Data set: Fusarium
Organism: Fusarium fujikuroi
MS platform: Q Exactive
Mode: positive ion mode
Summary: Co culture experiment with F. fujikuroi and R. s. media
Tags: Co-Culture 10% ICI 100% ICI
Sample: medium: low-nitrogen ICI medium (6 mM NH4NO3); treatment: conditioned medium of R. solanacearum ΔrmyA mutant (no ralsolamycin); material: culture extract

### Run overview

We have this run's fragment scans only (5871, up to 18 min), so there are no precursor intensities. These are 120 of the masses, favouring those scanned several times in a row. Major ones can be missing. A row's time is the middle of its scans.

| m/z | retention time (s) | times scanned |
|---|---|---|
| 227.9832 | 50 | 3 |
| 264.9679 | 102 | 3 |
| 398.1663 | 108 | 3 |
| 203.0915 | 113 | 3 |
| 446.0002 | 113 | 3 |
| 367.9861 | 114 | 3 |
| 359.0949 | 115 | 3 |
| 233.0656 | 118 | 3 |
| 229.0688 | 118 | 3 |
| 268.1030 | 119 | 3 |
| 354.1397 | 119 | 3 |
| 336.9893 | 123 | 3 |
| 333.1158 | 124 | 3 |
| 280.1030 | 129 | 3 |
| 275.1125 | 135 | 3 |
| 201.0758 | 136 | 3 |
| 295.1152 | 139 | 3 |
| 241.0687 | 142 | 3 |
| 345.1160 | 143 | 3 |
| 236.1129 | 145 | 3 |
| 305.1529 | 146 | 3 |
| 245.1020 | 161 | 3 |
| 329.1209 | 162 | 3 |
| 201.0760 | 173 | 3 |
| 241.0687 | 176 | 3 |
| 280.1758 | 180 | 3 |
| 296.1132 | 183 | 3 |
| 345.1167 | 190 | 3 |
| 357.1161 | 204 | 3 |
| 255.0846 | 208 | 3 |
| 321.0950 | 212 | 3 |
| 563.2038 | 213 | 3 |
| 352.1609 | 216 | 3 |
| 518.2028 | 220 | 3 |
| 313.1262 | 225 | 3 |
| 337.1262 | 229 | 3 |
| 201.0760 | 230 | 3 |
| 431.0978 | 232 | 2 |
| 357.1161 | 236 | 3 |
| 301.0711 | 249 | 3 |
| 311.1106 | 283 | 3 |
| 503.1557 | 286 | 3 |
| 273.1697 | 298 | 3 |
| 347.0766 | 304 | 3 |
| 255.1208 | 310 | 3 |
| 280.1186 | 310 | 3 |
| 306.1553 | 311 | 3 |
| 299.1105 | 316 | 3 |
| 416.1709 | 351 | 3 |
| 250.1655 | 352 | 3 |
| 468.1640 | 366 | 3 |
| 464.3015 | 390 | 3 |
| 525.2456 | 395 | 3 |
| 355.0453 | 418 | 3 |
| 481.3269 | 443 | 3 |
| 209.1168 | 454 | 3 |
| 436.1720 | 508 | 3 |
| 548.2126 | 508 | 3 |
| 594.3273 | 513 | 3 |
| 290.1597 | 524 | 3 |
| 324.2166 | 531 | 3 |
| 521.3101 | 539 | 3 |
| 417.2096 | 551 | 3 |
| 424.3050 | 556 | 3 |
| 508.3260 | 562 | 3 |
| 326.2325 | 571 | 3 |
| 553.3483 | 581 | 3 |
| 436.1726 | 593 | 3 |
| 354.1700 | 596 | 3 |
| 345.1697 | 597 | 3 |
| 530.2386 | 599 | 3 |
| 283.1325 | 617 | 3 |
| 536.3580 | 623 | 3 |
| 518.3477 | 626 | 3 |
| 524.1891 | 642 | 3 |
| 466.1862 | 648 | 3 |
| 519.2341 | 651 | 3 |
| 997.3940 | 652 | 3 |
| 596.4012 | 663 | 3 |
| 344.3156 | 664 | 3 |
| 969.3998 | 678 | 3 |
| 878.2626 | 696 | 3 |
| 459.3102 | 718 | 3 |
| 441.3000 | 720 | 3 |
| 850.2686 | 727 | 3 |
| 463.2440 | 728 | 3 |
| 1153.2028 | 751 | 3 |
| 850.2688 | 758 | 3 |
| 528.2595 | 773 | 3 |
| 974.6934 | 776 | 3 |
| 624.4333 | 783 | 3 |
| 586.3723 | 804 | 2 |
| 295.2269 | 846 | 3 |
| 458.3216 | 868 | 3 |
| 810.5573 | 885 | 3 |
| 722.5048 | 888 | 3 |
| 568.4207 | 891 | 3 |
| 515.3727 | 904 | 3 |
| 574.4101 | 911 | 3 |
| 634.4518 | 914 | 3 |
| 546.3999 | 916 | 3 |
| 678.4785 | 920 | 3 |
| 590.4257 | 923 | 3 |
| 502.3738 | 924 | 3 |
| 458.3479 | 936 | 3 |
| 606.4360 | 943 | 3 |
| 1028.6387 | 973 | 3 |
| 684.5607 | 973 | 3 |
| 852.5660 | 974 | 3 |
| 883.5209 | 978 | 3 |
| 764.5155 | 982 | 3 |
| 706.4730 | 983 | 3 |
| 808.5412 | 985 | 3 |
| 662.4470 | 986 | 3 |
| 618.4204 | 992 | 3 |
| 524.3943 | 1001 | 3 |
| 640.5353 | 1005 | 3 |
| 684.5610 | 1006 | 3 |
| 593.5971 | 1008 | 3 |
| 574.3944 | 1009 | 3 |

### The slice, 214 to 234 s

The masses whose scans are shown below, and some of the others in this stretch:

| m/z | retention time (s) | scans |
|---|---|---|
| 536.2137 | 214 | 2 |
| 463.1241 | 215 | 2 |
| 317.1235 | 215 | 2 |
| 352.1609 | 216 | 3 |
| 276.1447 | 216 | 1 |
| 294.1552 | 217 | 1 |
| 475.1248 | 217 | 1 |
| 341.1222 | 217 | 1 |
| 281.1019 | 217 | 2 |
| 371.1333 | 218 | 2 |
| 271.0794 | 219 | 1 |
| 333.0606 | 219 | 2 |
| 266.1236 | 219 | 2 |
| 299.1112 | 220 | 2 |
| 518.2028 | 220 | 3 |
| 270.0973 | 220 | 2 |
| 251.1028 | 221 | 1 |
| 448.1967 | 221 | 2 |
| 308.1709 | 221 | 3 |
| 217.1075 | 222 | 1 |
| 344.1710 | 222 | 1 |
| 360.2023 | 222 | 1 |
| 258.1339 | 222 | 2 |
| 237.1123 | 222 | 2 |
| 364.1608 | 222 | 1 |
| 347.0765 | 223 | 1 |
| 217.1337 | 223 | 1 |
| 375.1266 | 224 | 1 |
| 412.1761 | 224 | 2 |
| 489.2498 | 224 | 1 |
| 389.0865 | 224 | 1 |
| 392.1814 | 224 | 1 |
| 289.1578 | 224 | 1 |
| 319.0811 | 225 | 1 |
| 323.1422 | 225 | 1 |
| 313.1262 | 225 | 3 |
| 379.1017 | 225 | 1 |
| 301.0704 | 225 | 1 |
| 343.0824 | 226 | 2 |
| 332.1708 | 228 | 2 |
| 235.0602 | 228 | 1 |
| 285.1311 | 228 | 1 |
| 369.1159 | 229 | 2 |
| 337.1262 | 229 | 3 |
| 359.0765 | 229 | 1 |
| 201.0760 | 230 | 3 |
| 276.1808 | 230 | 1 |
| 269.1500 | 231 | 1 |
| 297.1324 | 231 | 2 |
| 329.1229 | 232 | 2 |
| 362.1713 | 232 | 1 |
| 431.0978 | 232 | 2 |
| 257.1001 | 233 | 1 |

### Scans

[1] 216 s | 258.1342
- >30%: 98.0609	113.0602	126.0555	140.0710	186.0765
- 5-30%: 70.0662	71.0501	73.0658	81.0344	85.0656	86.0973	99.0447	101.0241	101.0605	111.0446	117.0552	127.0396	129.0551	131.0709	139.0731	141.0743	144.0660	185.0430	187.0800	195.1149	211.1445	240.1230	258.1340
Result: Ion formula probably C12H20NO5+.
Peak formulas, by exact mass:
- 70.0662 C4H8N+
- 71.0501 C4H7O+
- 73.0658 C4H9O+
- 81.0344 C5H5O+
- 85.0656 C5H9O+
- 86.0973 C5H12N+
- 98.0609 C5H8NO+
- 99.0447 C5H7O2+
- 101.0241 C4H5O3+
- 101.0605 C5H9O2+
- 111.0446 C6H7O2+
- 113.0602 C6H9O2+
- 117.0552 C5H9O3+
- 126.0555 C6H8NO2+
- 127.0396 C6H7O3+
- 129.0551 C6H9O3+
- 131.0709 C6H11O3+
- 140.0710 C7H10NO2+
- 144.0660 C6H10NO3+
- 186.0765 C8H12NO4+ (loss of C4H8O)
- 240.1230 C12H18NO4+ (loss of H2O)
- 258.1340 C12H20NO5+ precursor

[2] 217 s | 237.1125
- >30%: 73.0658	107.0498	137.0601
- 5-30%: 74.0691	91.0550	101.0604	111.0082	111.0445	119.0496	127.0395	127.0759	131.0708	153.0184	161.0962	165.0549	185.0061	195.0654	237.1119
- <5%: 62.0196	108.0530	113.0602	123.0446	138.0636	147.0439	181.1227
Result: C13H17O4+; most likely C13H16O4 as [M+H]+. No structure assigned.
Peak formulas, by exact mass:
- 73.0658 C4H9O+
- 91.0550 C7H7+
- 101.0604 C5H9O2+
- 107.0498 C7H7O+
- 111.0082 C5H3O3+
- 111.0445 C6H7O2+
- 113.0602 C6H9O2+
- 119.0496 C8H7O+
- 123.0446 C7H7O2+
- 127.0395 C6H7O3+
- 127.0759 C7H11O2+
- 131.0708 C6H11O3+
- 137.0601 C8H9O2+
- 147.0439 C9H7O2+ (loss of C4H10O2)
- 153.0184 C7H5O4+ (loss of C6H12)
- 161.0962 C11H13O+ (loss of C2H4O3)
- 165.0549 C9H9O3+ (loss of C4H8O)
- 181.1227 C11H17O2+ (loss of C2O2)
- 195.0654 C10H11O4+ (loss of C3H6)
- 237.1119 C13H17O4+ precursor

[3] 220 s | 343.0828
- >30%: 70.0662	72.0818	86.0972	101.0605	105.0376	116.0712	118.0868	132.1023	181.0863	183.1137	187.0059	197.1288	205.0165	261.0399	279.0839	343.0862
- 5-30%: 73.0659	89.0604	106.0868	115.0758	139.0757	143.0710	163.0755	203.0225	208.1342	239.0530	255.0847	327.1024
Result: Fragments with one fitting formula: 143.0710 C7H11O3+, 132.1023 C6H14NO2+, 118.0868 C5H12NO2+, 116.0712 C5H10NO2+, 115.0758 C6H11O2+, 106.0868 C4H12NO2+, 101.0605 C5H9O2+, 89.0604 C4H9O2+, 86.0972 C5H12N+. Possible markers: 89.0604 (polyethylene glycol unit), 86.0972 (leucine or isoleucine immonium). No confident formula. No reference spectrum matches.

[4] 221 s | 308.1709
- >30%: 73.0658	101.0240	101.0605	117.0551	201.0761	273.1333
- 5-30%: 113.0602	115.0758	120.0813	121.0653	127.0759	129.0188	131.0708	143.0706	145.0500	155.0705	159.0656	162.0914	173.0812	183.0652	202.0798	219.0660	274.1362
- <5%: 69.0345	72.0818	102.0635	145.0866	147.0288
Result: Ion formula probably C13H26NO7+.
Peak formulas, by exact mass:
- 69.0345 C4H5O+
- 73.0658 C4H9O+
- 101.0240 C4H5O3+
- 101.0605 C5H9O2+
- 113.0602 C6H9O2+
- 115.0758 C6H11O2+
- 117.0551 C5H9O3+
- 121.0653 C8H9O+
- 127.0759 C7H11O2+
- 129.0188 C5H5O4+
- 131.0708 C6H11O3+
- 143.0706 C7H11O3+
- 145.0500 C6H9O4+
- 145.0866 C7H13O3+
- 147.0288 C5H7O5+
- 155.0705 C8H11O3+
- 159.0656 C7H11O4+
- 162.0914 C10H12NO+
- 173.0812 C8H13O4+
- 273.1333 C13H21O6+ (loss of H2O + NH3)

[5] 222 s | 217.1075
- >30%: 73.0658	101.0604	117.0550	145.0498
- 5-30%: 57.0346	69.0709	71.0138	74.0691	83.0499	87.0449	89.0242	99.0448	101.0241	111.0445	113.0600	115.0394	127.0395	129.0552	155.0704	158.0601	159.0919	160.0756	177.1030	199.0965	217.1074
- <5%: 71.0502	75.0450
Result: Ion formula probably C10H17O5+. This spectrum alone may not be enough to confirm it.
Peak formulas, by exact mass:
- 57.0346 C3H5O+
- 69.0709 C5H9+
- 71.0138 C3H3O2+
- 71.0502 C4H7O+
- 73.0658 C4H9O+
- 75.0450 C3H7O2+
- 83.0499 C5H7O+
- 87.0449 C4H7O2+
- 89.0242 C3H5O3+
- 99.0448 C5H7O2+
- 101.0241 C4H5O3+
- 101.0604 C5H9O2+
- 111.0445 C6H7O2+
- 113.0600 C6H9O2+
- 115.0394 C5H7O3+
- 117.0550 C5H9O3+
- 127.0395 C6H7O3+ (loss of C4H10O2)
- 129.0552 C6H9O3+ (loss of C4H8O2)
- 145.0498 C6H9O4+ (loss of C4H8O)
- 155.0704 C8H11O3+ (loss of C2H6O2)
- 199.0965 C10H15O4+ (loss of H2O)
- 217.1074 C10H17O5+ precursor

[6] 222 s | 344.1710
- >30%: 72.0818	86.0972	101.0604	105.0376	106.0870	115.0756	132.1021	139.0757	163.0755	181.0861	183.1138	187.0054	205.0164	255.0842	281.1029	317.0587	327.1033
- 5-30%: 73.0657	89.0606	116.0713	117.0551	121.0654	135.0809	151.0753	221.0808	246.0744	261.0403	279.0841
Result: Fragments with one fitting formula: 135.0809 C9H11O+, 121.0654 C8H9O+, 117.0551 C5H9O3+, 116.0713 C5H10NO2+, 115.0756 C6H11O2+, 106.0870 C4H12NO2+, 101.0604 C5H9O2+, 89.0606 C4H9O2+, 86.0972 C5H12N+, 73.0657 C4H9O+. Possible markers: 89.0606 (polyethylene glycol unit), 86.0972 (leucine or isoleucine immonium). No confident formula. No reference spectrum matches.

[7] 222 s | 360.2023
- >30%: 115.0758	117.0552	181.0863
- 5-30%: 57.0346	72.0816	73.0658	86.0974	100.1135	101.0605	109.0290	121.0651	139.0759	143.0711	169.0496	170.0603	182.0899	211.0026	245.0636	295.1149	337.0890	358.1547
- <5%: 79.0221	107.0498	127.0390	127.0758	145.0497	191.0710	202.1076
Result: Candidate ion formulas, none certain: C17H30NO7+ 0.68. Assuming C17H30NO7+: assigned product ions: 202.1076 C9H16NO4+, 191.0710 C11H11O3+, 181.0863 C10H13O3+, 170.0603 C11H8NO+, 169.0496 C8H9O4+, 145.0497 C6H9O4+, 143.0711 C7H11O3+, 139.0759 C8H11O2+, 127.0758 C7H11O2+, 127.0390 C6H7O3+, 121.0651 C8H9O+, 117.0552 C5H9O3+, 115.0758 C6H11O2+, 109.0290 C6H5O2+, 107.0498 C7H7O+, 101.0605 C5H9O2+, 73.0658 C4H9O+, 57.0346 C3H5O+. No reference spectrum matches.

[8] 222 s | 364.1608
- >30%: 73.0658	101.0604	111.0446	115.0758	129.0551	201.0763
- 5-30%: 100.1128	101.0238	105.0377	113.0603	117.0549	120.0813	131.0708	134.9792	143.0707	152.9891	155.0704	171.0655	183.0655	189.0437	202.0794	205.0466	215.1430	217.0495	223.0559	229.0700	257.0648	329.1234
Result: Fragments with one fitting formula: 143.0707 C7H11O3+, 131.0708 C6H11O3+, 129.0551 C6H9O3+, 120.0813 C8H10N+, 117.0549 C5H9O3+, 115.0758 C6H11O2+, 113.0603 C6H9O2+, 111.0446 C6H7O2+, 101.0604 C5H9O2+, 101.0238 C4H5O3+, 100.1128 C6H14N+, 73.0658 C4H9O+. No confident formula. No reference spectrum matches.

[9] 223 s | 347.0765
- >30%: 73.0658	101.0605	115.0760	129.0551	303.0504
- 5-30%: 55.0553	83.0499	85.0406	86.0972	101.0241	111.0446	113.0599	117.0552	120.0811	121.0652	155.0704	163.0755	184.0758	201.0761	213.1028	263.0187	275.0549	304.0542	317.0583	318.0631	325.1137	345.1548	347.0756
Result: Fragments with one fitting formula: 129.0551 C6H9O3+, 121.0652 C8H9O+, 120.0811 C8H10N+, 117.0552 C5H9O3+, 115.0760 C6H11O2+, 113.0599 C6H9O2+, 111.0446 C6H7O2+, 101.0605 C5H9O2+, 101.0241 C4H5O3+, 86.0972 C5H12N+, 85.0406 C3H5N2O+, 83.0499 C5H7O+, 73.0658 C4H9O+. Candidate ion formulas, none certain: C10H15N6O6S+ 0.20. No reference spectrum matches.

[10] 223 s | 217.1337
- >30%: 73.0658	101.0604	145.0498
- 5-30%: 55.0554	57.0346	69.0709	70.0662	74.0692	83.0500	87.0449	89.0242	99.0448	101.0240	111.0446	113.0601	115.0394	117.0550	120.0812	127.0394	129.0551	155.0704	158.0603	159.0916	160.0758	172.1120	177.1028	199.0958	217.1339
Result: Ion formula probably C13H17N2O+. This spectrum alone may not be enough to confirm it. Much of the strong signal is not assigned to this ion.

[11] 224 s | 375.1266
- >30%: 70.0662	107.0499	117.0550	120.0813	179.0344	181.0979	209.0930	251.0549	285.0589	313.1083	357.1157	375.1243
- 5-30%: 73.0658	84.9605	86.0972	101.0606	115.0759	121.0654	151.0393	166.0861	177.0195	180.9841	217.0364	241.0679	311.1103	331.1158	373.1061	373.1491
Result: Fragments with one fitting formula: 121.0654 C8H9O+, 120.0813 C8H10N+, 117.0550 C5H9O3+, 115.0759 C6H11O2+, 107.0499 C7H7O+, 101.0606 C5H9O2+, 86.0972 C5H12N+, 73.0658 C4H9O+. Possible markers: 120.0813 (phenylalanine immonium), 86.0972 (leucine or isoleucine immonium). No confident formula. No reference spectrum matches.

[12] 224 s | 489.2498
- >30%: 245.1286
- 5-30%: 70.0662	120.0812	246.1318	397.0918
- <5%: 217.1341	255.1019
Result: Composition C28H33N4O4+; not identified further. Likely class: Carboxylic acids and derivatives.
Peak formulas, by exact mass:
- 70.0662 C4H8N+
- 120.0812 C8H10N+
- 217.1341 C13H17N2O+
- 245.1286 C14H17N2O2+
- 255.1019 C16H15O3+

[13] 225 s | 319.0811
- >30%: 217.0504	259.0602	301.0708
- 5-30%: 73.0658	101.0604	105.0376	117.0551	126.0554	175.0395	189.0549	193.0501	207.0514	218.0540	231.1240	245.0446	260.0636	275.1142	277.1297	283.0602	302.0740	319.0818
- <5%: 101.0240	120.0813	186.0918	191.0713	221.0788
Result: C16H15O7+; most likely C16H14O7 as [M+H]+. No structure assigned.
Peak formulas, by exact mass:
- 73.0658 C4H9O+
- 101.0240 C4H5O3+
- 101.0604 C5H9O2+
- 117.0551 C5H9O3+
- 175.0395 C10H7O3+
- 189.0549 C11H9O3+
- 191.0713 C11H11O3+
- 193.0501 C10H9O4+
- 217.0504 C12H9O4+
- 245.0446 C13H9O5+ (loss of C3H6O2)
- 259.0602 C14H11O5+ (loss of C2H4O2)
- 283.0602 C16H11O5+ (loss of 2 H2O)
- 301.0708 C16H13O6+ (loss of H2O)
- 319.0818 C16H15O7+ precursor

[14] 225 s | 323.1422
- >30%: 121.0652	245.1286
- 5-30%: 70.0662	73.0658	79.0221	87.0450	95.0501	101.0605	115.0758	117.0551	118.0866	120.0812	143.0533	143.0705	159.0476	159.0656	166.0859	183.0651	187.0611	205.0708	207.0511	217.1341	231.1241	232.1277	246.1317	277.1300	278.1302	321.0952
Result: Fragments with one fitting formula: 121.0652 C8H9O+, 120.0812 C8H10N+, 118.0866 C5H12NO2+, 117.0551 C5H9O3+, 115.0758 C6H11O2+, 101.0605 C5H9O2+, 95.0501 C6H7O+, 87.0450 C4H7O2+, 73.0658 C4H9O+. Candidate ion formulas, none certain: C16H23N2O3S+ 0.49. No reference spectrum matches.

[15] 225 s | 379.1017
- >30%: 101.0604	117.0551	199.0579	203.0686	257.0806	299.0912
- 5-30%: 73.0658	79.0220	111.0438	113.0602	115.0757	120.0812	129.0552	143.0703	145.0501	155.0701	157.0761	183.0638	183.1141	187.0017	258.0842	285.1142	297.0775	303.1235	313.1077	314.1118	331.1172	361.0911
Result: Fragments with one fitting formula: 157.0761 C10H9N2+, 129.0552 C6H9O3+, 120.0812 C8H10N+, 117.0551 C5H9O3+, 115.0757 C6H11O2+, 113.0602 C6H9O2+, 101.0604 C5H9O2+, 73.0658 C4H9O+. No confident formula. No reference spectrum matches.

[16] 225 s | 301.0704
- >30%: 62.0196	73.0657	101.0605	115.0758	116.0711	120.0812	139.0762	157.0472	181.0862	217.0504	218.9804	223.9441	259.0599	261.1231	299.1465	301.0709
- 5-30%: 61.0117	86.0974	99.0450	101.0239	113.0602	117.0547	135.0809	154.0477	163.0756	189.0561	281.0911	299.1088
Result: Mass differences fit C2H2O to 259.0599. Fragments with one fitting formula: 135.0809 C9H11O+, 120.0812 C8H10N+, 117.0547 C5H9O3+, 116.0711 C5H10NO2+, 115.0758 C6H11O2+, 113.0602 C6H9O2+, 101.0605 C5H9O2+, 101.0239 C4H5O3+, 99.0450 C5H7O2+, 86.0974 C5H12N+, 73.0657 C4H9O+. Possible markers: 120.0812 (phenylalanine immonium), 86.0974 (leucine or isoleucine immonium). No confident formula. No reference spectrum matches.

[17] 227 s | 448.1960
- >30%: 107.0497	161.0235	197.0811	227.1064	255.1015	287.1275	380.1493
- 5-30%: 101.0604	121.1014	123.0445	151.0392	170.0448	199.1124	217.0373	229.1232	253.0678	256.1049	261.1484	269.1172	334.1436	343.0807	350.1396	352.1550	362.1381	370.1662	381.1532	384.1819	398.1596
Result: C23H30NO8+; most likely C23H29NO8 as [M+H]+. No structure assigned. A better scan would help confirm this.
Peak formulas, by exact mass:
- 101.0604 C5H9O2+
- 107.0497 C7H7O+
- 121.1014 C9H13+
- 123.0445 C7H7O2+
- 151.0392 C8H7O3+
- 161.0235 C9H5O3+
- 170.0448 C7H8NO4+
- 197.0811 C10H13O4+
- 199.1124 C14H15O+
- 217.0373 C11H7NO4+•
- 229.1232 C15H17O2+
- 255.1015 C16H15O3+
- 261.1484 C16H21O3+
- 269.1172 C17H17O3+
- 334.1436 C21H20NO3+
- 350.1396 C21H20NO4+
- 352.1550 C21H22NO4+
- 362.1381 C19H22O7+•
- 370.1662 C21H24NO5+ (loss of C2H6O3)
- 380.1493 C22H22NO5+
- 384.1819 C22H26NO5+ (loss of CH2O2 + H2O)
- 398.1596 C22H24NO6+

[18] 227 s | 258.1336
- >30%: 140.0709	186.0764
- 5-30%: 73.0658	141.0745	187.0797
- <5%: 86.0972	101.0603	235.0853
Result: Ion formula probably C12H20NO5+.
Peak formulas, by exact mass:
- 73.0658 C4H9O+
- 86.0972 C5H12N+
- 101.0603 C5H9O2+
- 140.0709 C7H10NO2+
- 186.0764 C8H12NO4+ (loss of C4H8O)

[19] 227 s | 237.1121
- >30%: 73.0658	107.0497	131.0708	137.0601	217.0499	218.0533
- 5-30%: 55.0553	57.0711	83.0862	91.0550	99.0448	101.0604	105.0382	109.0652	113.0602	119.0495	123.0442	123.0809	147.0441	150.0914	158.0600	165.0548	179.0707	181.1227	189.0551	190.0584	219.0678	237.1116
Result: C13H17O4+; most likely C13H16O4 as [M+H]+. No structure assigned.
Peak formulas, by exact mass:
- 55.0553 C4H7+
- 57.0711 C4H9+
- 73.0658 C4H9O+
- 83.0862 C6H11+
- 91.0550 C7H7+
- 99.0448 C5H7O2+
- 101.0604 C5H9O2+
- 107.0497 C7H7O+
- 109.0652 C7H9O+
- 113.0602 C6H9O2+
- 119.0495 C8H7O+
- 123.0442 C7H7O2+
- 123.0809 C8H11O+
- 131.0708 C6H11O3+
- 137.0601 C8H9O2+
- 147.0441 C9H7O2+ (loss of C4H10O2)
- 165.0548 C9H9O3+ (loss of C4H8O)
- 179.0707 C10H11O3+ (loss of C3H6O)
- 181.1227 C11H17O2+ (loss of C2O2)
- 189.0551 C11H9O3+
- 237.1116 C13H17O4+ precursor

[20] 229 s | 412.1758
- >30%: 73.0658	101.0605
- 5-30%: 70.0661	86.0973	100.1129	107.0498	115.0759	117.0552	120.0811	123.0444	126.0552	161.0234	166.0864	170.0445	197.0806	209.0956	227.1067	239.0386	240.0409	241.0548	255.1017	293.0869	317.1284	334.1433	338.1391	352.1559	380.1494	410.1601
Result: Candidate ion formulas, none certain: C23H26NO6+ 0.76. If right, neutral C23H25NO6, [M+H]+. Assuming C23H26NO6+: assigned product ions: 380.1494 C22H22NO5+, 352.1559 C21H22NO4+, 338.1391 C20H20NO4+, 255.1017 C16H15O3+, 227.1067 C15H15O2+, 170.0445 C7H8NO4+, 166.0864 C9H12NO2+, 161.0234 C9H5O3+, 126.0552 C6H8NO2+, 123.0444 C7H7O2+, 120.0811 C8H10N+, 117.0552 C5H9O3+, 115.0759 C6H11O2+, 107.0498 C7H7O+, 101.0605 C5H9O2+, 100.1129 C6H14N+, 86.0973 C5H12N+, 73.0658 C4H9O+, 70.0661 C4H8N+. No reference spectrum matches.

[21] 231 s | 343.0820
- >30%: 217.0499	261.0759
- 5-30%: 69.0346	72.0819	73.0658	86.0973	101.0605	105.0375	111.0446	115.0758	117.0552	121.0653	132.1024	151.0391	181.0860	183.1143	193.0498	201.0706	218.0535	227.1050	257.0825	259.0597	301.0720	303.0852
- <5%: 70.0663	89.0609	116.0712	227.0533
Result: Mass differences fit C2H2O to 301.0720. Fragments with one fitting formula: 132.1024 C6H14NO2+, 121.0653 C8H9O+, 117.0552 C5H9O3+, 115.0758 C6H11O2+, 111.0446 C6H7O2+, 101.0605 C5H9O2+, 86.0973 C5H12N+, 73.0658 C4H9O+. Possible markers: 86.0973 (leucine or isoleucine immonium). No confident formula. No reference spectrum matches.

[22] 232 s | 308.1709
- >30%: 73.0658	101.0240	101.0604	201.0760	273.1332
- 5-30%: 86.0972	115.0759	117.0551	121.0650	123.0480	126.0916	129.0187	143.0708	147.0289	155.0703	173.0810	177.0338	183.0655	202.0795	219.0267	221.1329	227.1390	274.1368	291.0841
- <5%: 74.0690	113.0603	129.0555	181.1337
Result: Ion formula probably C13H26NO7+.
Peak formulas, by exact mass:
- 73.0658 C4H9O+
- 101.0240 C4H5O3+
- 101.0604 C5H9O2+
- 113.0603 C6H9O2+
- 115.0759 C6H11O2+
- 117.0551 C5H9O3+
- 121.0650 C8H9O+
- 129.0187 C5H5O4+
- 129.0555 C6H9O3+
- 143.0708 C7H11O3+
- 147.0289 C5H7O5+
- 155.0703 C8H11O3+
- 173.0810 C8H13O4+
- 273.1332 C13H21O6+ (loss of H2O + NH3)

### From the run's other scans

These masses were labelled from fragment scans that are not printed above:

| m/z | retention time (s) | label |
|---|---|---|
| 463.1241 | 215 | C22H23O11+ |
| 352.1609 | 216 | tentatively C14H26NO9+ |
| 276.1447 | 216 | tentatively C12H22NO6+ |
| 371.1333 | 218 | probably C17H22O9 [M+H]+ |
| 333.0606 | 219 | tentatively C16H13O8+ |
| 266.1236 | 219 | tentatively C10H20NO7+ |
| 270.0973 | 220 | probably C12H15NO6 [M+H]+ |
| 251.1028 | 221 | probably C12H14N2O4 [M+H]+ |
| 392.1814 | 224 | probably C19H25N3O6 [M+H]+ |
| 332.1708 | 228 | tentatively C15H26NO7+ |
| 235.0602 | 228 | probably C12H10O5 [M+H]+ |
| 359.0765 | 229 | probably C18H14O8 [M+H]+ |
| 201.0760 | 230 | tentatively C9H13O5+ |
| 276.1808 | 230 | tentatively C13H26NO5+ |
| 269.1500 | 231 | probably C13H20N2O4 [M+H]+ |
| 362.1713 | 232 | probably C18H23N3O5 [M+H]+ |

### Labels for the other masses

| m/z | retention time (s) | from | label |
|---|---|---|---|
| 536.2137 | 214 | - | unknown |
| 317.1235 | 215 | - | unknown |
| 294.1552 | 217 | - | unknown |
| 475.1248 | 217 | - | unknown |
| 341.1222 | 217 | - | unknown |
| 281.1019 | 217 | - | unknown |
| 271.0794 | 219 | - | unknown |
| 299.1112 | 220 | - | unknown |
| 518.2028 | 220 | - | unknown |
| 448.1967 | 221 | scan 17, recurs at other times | probably C23H29NO8 [M+H]+ (perhaps background, or a peak's tail) |
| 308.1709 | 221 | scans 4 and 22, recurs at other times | tentatively C13H26NO7+ (perhaps background, or a peak's tail) |
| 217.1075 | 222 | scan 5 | tentatively C10H17O5+ |
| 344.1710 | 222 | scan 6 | unknown |
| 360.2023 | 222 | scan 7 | unknown |
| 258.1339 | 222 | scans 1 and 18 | tentatively C12H20NO5+ |
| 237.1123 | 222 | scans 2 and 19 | probably C13H16O4 [M+H]+ |
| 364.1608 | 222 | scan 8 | unknown |
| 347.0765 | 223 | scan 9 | unknown |
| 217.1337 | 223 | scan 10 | tentatively C13H17N2O+ (the spectrum may be mixed) |
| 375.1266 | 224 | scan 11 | unknown |
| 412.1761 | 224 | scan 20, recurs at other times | unknown (perhaps background, or a peak's tail) |
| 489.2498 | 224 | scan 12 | C28H33N4O4+ |
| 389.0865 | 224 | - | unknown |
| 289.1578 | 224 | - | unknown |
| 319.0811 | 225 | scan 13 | probably C16H14O7 [M+H]+ |
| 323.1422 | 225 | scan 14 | unknown |
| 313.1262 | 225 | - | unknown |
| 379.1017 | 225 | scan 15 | unknown |
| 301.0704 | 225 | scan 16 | unknown |
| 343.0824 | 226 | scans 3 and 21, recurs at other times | unknown (perhaps background, or a peak's tail) |
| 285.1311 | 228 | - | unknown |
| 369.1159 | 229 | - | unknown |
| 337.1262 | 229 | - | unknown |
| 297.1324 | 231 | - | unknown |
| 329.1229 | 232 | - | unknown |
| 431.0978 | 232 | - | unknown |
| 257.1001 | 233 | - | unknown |